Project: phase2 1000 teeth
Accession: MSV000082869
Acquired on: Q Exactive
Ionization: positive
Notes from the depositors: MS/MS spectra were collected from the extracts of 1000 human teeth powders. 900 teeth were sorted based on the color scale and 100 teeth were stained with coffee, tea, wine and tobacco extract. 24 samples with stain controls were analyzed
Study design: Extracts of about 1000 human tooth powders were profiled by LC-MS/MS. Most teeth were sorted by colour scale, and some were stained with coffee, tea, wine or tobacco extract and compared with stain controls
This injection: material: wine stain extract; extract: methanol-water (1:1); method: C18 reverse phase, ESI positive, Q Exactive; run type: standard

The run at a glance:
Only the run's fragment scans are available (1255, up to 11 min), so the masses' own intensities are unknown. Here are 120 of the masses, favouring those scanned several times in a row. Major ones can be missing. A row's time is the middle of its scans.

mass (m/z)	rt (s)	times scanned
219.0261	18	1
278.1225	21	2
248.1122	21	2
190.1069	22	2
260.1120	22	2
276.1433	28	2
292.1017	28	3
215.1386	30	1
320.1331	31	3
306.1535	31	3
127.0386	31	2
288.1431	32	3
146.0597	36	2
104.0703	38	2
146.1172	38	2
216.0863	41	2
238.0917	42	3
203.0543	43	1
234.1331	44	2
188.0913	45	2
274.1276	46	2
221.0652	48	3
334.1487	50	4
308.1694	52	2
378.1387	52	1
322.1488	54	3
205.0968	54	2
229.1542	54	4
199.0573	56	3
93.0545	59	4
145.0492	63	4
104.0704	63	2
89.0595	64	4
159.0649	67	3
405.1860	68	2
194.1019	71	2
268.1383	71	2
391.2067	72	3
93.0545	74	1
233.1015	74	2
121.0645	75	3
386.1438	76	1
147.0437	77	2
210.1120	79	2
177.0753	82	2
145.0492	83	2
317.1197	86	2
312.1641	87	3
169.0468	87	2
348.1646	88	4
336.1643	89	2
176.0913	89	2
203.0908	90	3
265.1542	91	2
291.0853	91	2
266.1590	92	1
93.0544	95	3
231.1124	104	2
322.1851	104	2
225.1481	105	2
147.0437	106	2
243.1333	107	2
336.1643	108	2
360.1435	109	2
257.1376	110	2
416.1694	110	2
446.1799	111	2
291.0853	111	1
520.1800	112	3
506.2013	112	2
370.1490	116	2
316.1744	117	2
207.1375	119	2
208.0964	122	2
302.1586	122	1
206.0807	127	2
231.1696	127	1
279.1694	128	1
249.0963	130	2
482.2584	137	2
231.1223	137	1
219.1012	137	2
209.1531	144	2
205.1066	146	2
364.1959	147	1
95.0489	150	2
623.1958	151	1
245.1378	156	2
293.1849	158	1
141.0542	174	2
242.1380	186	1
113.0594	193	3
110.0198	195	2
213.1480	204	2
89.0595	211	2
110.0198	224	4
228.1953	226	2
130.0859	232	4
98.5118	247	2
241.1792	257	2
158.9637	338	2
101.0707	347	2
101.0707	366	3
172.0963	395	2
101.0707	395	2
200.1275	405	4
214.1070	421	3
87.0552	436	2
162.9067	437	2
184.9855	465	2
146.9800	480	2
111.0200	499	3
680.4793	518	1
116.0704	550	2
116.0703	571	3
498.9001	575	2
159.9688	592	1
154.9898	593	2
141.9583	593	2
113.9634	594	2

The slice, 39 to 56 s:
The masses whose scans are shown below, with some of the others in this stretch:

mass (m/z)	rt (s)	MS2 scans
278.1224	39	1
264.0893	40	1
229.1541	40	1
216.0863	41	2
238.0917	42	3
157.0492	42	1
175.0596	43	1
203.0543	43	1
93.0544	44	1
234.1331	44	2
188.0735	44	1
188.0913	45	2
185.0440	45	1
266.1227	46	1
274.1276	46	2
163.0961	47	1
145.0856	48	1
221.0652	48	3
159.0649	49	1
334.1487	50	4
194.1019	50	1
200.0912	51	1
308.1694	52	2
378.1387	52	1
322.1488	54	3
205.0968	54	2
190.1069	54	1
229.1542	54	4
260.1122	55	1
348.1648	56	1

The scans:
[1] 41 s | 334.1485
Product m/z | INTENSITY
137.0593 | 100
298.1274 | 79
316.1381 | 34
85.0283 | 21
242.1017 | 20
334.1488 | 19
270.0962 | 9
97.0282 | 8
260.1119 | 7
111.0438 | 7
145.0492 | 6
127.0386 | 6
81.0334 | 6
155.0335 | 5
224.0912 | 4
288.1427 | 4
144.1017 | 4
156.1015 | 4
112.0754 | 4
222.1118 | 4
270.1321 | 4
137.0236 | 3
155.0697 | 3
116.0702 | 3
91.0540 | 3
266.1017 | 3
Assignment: Composition C14H24NO8+; not identified further. Confidence 0.99.
Annotated peaks:
m/z 334.1488 C14H24NO8+ precursor
m/z 316.1381 C14H22NO7+ (H2O lost)
m/z 298.1274 C14H20NO6+ (2 H2O lost)
m/z 288.1427 C13H22NO6+ (CH2O2 lost)
m/z 270.0962 C12H16NO6+
m/z 260.1119 C11H18NO6+ (C3H6O2 lost)
m/z 242.1017 C11H16NO5+ (C3H8O3 lost)
m/z 224.0912 C11H14NO4+
m/z 156.1015 C8H14NO2+
m/z 155.0335 C7H7O4+
m/z 145.0492 C6H9O4+
m/z 144.1017 C7H14NO2+
m/z 137.0593 C8H9O2+
m/z 127.0386 C6H7O3+
m/z 111.0438 C6H7O2+
m/z 97.0282 C5H5O2+
m/z 85.0283 C4H5O2+
m/z 81.0334 C5H5O+

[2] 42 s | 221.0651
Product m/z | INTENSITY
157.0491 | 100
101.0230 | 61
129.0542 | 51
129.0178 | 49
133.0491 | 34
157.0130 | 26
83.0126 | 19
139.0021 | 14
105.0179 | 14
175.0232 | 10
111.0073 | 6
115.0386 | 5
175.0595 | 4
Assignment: Ion C8H13O7+, likely [M+H]+ of C8H12O7; structure open. Confidence 0.99. Class: Carboxylic acids and derivatives.
Annotated peaks:
m/z 175.0595 C7H11O5+ (CH2O2 lost)
m/z 175.0232 C6H7O6+ (C2H6O lost)
m/z 157.0491 C7H9O4+ (CH2O2 + H2O lost)
m/z 157.0130 C6H5O5+
m/z 133.0491 C5H9O4+ (C3H4O3 lost)
m/z 129.0542 C6H9O3+ (C2H4O4 lost)
m/z 129.0178 C5H5O4+ (C3H8O3 lost)
m/z 115.0386 C5H7O3+
m/z 111.0073 C5H3O3+
m/z 105.0179 C3H5O4+
m/z 101.0230 C4H5O3+
m/z 83.0126 C4H3O2+
Candidates for C8H12O7 [M+H]+, with the chance of each:
2-(2-ethoxy-2-oxoethyl)-2-hydroxybutanedioic acid, CCOC(=O)CC(O)(CC(=O)O)C(=O)O, p=0.06
CCOC(=O)C1OC(=O)C(O)C(O)C1O, p=0.05
3-ethoxycarbonyl-2,3-dihydroxy-4-oxopentanoic acid, CCOC(=O)C(O)(C(C)=O)C(O)C(=O)O, p=0.04
3-ethoxycarbonyl-3-hydroxypentanedioic acid, CCOC(=O)C(O)(CC(=O)O)CC(=O)O, p=0.04
other, p=0.81

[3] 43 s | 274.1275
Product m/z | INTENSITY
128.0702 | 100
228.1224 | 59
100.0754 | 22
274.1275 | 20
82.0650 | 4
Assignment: Tentative composition C12H20NO6+. This ion alone may not settle the call. Confidence 0.65.
Annotated peaks:
m/z 274.1275 C12H20NO6+ precursor
m/z 228.1224 C11H18NO4+ (CH2O2 lost)
m/z 128.0702 C6H10NO2+
m/z 100.0754 C5H10NO+
m/z 82.0650 C5H8N+

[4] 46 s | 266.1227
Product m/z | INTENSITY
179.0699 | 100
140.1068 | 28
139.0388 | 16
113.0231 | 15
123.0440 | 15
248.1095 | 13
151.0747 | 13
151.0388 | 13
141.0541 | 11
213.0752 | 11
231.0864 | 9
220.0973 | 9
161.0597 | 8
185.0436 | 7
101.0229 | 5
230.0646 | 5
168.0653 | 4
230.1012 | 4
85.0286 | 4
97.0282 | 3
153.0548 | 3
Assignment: Tentative composition C10H20NO7+. Confidence 0.81.
Annotated peaks:
m/z 231.0864 C10H15O6+ (H2O + NH3 lost)
m/z 213.0752 C10H13O5+ (2 H2O + NH3 lost)
m/z 185.0436 C8H9O5+
m/z 151.0747 C9H11O2+
m/z 151.0388 C8H7O3+
m/z 141.0541 C7H9O3+
m/z 140.1068 C8H14NO+
m/z 139.0388 C7H7O3+
m/z 123.0440 C7H7O2+
m/z 113.0231 C5H5O3+
m/z 101.0229 C4H5O3+

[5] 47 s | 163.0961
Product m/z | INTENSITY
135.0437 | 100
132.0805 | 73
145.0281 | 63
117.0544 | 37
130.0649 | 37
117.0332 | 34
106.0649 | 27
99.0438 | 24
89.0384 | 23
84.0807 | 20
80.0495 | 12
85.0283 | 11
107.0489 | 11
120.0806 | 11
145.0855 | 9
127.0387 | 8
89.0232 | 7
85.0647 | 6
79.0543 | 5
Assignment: Precursor loses C2H6O to 117.0544. Low-mass fragments fit 145.0855 C7H13O3+, 120.0806 C8H10N+, 117.0544 C5H9O3+, 106.0649 C7H8N+, 89.0232 C3H5O3+, 85.0647 C5H9O+, 84.0807 C5H10N+, 80.0495 C5H6N+.

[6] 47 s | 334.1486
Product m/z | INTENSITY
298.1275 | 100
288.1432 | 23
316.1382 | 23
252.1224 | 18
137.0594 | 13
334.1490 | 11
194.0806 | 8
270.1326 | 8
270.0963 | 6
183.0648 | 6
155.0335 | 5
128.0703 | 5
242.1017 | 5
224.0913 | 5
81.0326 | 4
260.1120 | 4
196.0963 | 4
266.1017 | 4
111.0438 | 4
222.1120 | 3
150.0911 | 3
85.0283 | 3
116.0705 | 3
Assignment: Composition C14H24NO8+; not identified further. Confidence 1.00. Class: Carboxylic acids and derivatives.
Annotated peaks:
m/z 334.1490 C14H24NO8+ precursor
m/z 316.1382 C14H22NO7+ (H2O lost)
m/z 298.1275 C14H20NO6+ (2 H2O lost)
m/z 288.1432 C13H22NO6+ (CH2O2 lost)
m/z 270.1326 C13H20NO5+ (CH2O2 + H2O lost)
m/z 270.0963 C12H16NO6+
m/z 260.1120 C11H18NO6+ (C3H6O2 lost)
m/z 252.1224 C13H18NO4+
m/z 242.1017 C11H16NO5+ (C3H8O3 lost)
m/z 224.0913 C11H14NO4+
m/z 183.0648 C9H11O4+
m/z 155.0335 C7H7O4+
m/z 137.0594 C8H9O2+
m/z 128.0703 C6H10NO2+
m/z 81.0326 C5H5O+

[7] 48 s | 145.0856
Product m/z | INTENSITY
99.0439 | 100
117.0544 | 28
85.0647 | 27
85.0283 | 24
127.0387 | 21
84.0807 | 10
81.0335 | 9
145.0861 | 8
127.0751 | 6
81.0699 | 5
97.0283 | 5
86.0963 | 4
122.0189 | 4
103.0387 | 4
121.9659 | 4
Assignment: Ion C7H13O3+, likely [M+H]+ of C7H12O3; structure open. Confidence 0.94.
Annotated peaks:
m/z 145.0861 C7H13O3+ precursor
m/z 127.0751 C7H11O2+ (H2O lost)
m/z 117.0544 C5H9O3+ (C2H4 lost)
m/z 103.0387 C4H7O3+ (C3H6 lost)
m/z 99.0439 C5H7O2+ (C2H6O lost)
m/z 97.0283 C5H5O2+
m/z 85.0647 C5H9O+ (C2H4O2 lost)
m/z 85.0283 C4H5O2+ (C3H8O lost)
m/z 81.0699 C6H9+ (CH2O2 + H2O lost)
m/z 81.0335 C5H5O+
Candidates for C7H12O3 [M+H]+, with the chance of each:
Ethyl levulinate, CCOC(=O)CCC(C)=O, p=0.26
other, p=0.74

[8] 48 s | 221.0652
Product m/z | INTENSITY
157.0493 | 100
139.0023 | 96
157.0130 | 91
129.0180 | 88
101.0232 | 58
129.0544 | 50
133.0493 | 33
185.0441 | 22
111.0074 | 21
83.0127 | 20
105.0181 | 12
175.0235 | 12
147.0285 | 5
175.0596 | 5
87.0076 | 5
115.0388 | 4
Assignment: Ion C8H13O7+, likely [M+H]+ of C8H12O7; structure open. Confidence 1.00. Class: Carboxylic acids and derivatives.
Annotated peaks:
m/z 185.0441 C8H9O5+ (2 H2O lost)
m/z 175.0596 C7H11O5+ (CH2O2 lost)
m/z 175.0235 C6H7O6+ (C2H6O lost)
m/z 157.0493 C7H9O4+ (CH2O2 + H2O lost)
m/z 157.0130 C6H5O5+
m/z 147.0285 C5H7O5+ (C3H6O2 lost)
m/z 133.0493 C5H9O4+ (C3H4O3 lost)
m/z 129.0544 C6H9O3+ (C2H4O4 lost)
m/z 129.0180 C5H5O4+ (C3H8O3 lost)
m/z 115.0388 C5H7O3+
m/z 111.0074 C5H3O3+
m/z 105.0181 C3H5O4+
m/z 101.0232 C4H5O3+
m/z 87.0076 C3H3O3+
m/z 83.0127 C4H3O2+
Candidates for C8H12O7 [M+H]+, with the chance of each:
2-(2-ethoxy-2-oxoethyl)-2-hydroxybutanedioic acid, CCOC(=O)CC(O)(CC(=O)O)C(=O)O, p=0.06
CCOC(=O)C1OC(=O)C(O)C(O)C1O, p=0.05
3-ethoxycarbonyl-2,3-dihydroxy-4-oxopentanoic acid, CCOC(=O)C(O)(C(C)=O)C(O)C(=O)O, p=0.04
3-ethoxycarbonyl-3-hydroxypentanedioic acid, CCOC(=O)C(O)(CC(=O)O)CC(=O)O, p=0.04
other, p=0.81

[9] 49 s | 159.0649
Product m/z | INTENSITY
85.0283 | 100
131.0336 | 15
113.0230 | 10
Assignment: Composition C7H11O4+; not identified further. Confidence 1.00.
Annotated peaks:
m/z 131.0336 C5H7O4+ (C2H4 lost)
m/z 113.0230 C5H5O3+ (C2H6O lost)
m/z 85.0283 C4H5O2+ (C3H6O2 lost)

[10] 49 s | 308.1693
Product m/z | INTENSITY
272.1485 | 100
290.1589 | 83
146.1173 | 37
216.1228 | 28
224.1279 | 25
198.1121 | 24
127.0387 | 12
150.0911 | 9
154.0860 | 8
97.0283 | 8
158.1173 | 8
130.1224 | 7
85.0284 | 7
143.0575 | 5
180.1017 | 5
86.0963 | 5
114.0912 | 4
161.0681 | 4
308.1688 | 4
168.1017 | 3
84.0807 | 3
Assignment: Ion C13H26NO7+, likely [M+H]+ of C13H25NO7; structure open. Confidence 0.97. Class: Carboxylic acids and derivatives.
Annotated peaks:
m/z 308.1688 C13H26NO7+ precursor
m/z 290.1589 C13H24NO6+ (H2O lost)
m/z 272.1485 C13H22NO5+ (2 H2O lost)
m/z 224.1279 C12H18NO3+
m/z 216.1228 C10H18NO4+ (C3H8O3 lost)
m/z 198.1121 C10H16NO3+
m/z 180.1017 C10H14NO2+
m/z 158.1173 C8H16NO2+
m/z 154.0860 C8H12NO2+
m/z 150.0911 C9H12NO+
m/z 146.1173 C7H16NO2+
m/z 130.1224 C7H16NO+
m/z 127.0387 C6H7O3+
m/z 114.0912 C6H12NO+
m/z 97.0283 C5H5O2+
m/z 86.0963 C5H12N+
m/z 85.0284 C4H5O2+

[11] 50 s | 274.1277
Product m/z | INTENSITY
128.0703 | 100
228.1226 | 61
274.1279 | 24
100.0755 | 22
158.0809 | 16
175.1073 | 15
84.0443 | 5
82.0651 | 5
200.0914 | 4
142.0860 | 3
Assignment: Tentative composition C12H20NO6+. This ion alone may not settle the call. Confidence 0.57.
Annotated peaks:
m/z 274.1279 C12H20NO6+ precursor
m/z 228.1226 C11H18NO4+ (CH2O2 lost)
m/z 158.0809 C7H12NO3+
m/z 128.0703 C6H10NO2+
m/z 100.0755 C5H10NO+
m/z 84.0443 C4H6NO+
m/z 82.0651 C5H8N+

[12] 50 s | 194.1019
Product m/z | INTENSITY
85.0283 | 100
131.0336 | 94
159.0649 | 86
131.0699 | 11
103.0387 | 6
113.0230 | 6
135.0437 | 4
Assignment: Ion C7H16NO5+, likely [M+NH4]+ of C7H12O5; structure open. Confidence 0.98.
Annotated peaks:
m/z 159.0649 C7H11O4+ (H2O + NH3 lost)
m/z 131.0699 C6H11O3+ (CH5NO2 lost)
m/z 131.0336 C5H7O4+
m/z 113.0230 C5H5O3+
m/z 103.0387 C4H7O3+ (C3H9NO2 lost)
m/z 85.0283 C4H5O2+

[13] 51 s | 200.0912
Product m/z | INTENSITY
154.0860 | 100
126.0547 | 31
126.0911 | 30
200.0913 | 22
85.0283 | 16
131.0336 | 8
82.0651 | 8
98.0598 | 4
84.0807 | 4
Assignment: Composition C9H14NO4+; not identified further. Confidence 1.00.
Annotated peaks:
m/z 200.0913 C9H14NO4+ precursor
m/z 154.0860 C8H12NO2+ (CH2O2 lost)
m/z 131.0336 C5H7O4+ (C4H7N lost)
m/z 126.0911 C7H12NO+ (C2H2O3 lost)
m/z 126.0547 C6H8NO2+ (C3H6O2 lost)
m/z 85.0283 C4H5O2+
m/z 82.0651 C5H8N+

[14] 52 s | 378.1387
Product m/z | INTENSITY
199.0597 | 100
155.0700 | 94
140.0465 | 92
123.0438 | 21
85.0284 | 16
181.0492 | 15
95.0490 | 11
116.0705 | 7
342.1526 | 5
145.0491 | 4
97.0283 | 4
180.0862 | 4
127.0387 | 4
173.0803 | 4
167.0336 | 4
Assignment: Composition C15H24NO10+; not identified further. Confidence 1.00. Class: Tannins.
Annotated peaks:
m/z 199.0597 C9H11O5+
m/z 181.0492 C9H9O4+
m/z 180.0862 C6H14NO5+
m/z 155.0700 C8H11O3+
m/z 145.0491 C6H9O4+
m/z 140.0465 C7H8O3+•
m/z 127.0387 C6H7O3+
m/z 123.0438 C7H7O2+
m/z 97.0283 C5H5O2+
m/z 95.0490 C6H7O+
m/z 85.0284 C4H5O2+

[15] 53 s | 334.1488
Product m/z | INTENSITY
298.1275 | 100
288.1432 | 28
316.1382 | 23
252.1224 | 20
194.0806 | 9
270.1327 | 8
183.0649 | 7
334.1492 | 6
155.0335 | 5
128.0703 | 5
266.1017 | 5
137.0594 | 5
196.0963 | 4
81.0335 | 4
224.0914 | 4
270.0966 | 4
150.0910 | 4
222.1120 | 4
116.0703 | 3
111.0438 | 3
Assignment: Composition C14H24NO8+; not identified further. Confidence 1.00. Class: Carboxylic acids and derivatives.
Annotated peaks:
m/z 334.1492 C14H24NO8+ precursor
m/z 316.1382 C14H22NO7+ (H2O lost)
m/z 298.1275 C14H20NO6+ (2 H2O lost)
m/z 288.1432 C13H22NO6+ (CH2O2 lost)
m/z 270.1327 C13H20NO5+ (CH2O2 + H2O lost)
m/z 270.0966 C12H16NO6+
m/z 266.1017 C13H16NO5+
m/z 252.1224 C13H18NO4+
m/z 224.0914 C11H14NO4+
m/z 196.0963 C10H14NO3+
m/z 183.0649 C9H11O4+
m/z 155.0335 C7H7O4+
m/z 137.0594 C8H9O2+
m/z 128.0703 C6H10NO2+
m/z 81.0335 C5H5O+

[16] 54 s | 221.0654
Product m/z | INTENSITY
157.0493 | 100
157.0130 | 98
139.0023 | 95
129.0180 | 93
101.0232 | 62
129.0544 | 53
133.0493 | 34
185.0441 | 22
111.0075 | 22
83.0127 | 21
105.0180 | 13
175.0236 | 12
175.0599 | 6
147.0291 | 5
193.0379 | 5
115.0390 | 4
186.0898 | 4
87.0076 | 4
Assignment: Composition C8H13O7+; not identified further. Confidence 1.00. Class: Carboxylic acids and derivatives.
Annotated peaks:
m/z 185.0441 C8H9O5+ (2 H2O lost)
m/z 175.0599 C7H11O5+ (CH2O2 lost)
m/z 175.0236 C6H7O6+ (C2H6O lost)
m/z 157.0493 C7H9O4+ (CH2O2 + H2O lost)
m/z 157.0130 C6H5O5+
m/z 147.0291 C5H7O5+ (C3H6O2 lost)
m/z 133.0493 C5H9O4+ (C3H4O3 lost)
m/z 129.0544 C6H9O3+ (C2H4O4 lost)
m/z 129.0180 C5H5O4+ (C3H8O3 lost)
m/z 111.0075 C5H3O3+
m/z 105.0180 C3H5O4+
m/z 101.0232 C4H5O3+
m/z 83.0127 C4H3O2+

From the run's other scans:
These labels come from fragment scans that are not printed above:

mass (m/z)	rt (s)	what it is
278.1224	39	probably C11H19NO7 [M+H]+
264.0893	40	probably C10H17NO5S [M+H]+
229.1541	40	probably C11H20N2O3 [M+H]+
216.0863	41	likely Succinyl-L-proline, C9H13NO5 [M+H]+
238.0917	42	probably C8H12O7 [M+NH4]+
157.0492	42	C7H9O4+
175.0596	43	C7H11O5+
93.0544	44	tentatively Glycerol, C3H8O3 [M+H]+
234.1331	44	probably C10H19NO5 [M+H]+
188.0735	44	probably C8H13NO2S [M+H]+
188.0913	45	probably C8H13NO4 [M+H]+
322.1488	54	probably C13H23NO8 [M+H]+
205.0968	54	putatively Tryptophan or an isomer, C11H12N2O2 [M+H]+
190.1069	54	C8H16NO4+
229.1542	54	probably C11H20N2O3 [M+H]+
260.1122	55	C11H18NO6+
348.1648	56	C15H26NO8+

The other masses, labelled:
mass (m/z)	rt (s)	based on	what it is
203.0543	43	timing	probably [M+H-H2O]+ of the molecule that gives 221.0652 (C8H12O7)
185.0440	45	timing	probably [M+H-2H2O]+ of the molecule that gives 221.0652 (C8H12O7)
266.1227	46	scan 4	tentatively C10H20NO7+
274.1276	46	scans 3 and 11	tentatively C12H20NO6+
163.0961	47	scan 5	unknown
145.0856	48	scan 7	probably C7H12O3 [M+H]+
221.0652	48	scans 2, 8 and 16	probably C8H12O7 [M+H]+
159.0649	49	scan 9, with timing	probably [M+H-H2O]+ of the molecule that gives 194.1019 (C7H12O5)
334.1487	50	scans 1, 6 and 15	C14H24NO8+
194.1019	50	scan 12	probably C7H12O5 [M+NH4]+
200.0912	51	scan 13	C9H14NO4+
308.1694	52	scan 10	probably C13H25NO7 [M+H]+
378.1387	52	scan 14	C15H24NO10+

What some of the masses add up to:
- At 48 s, 3 masses probably come from one molecule, C8H12O7: 221.0652 [M+H]+, 203.0543 [M+H-H2O]+ and 185.0440 [M+H-2H2O]+.
- At 50 s, 2 masses probably come from one molecule, C7H12O5: 194.1019 [M+NH4]+ and 159.0649 [M+H-H2O]+.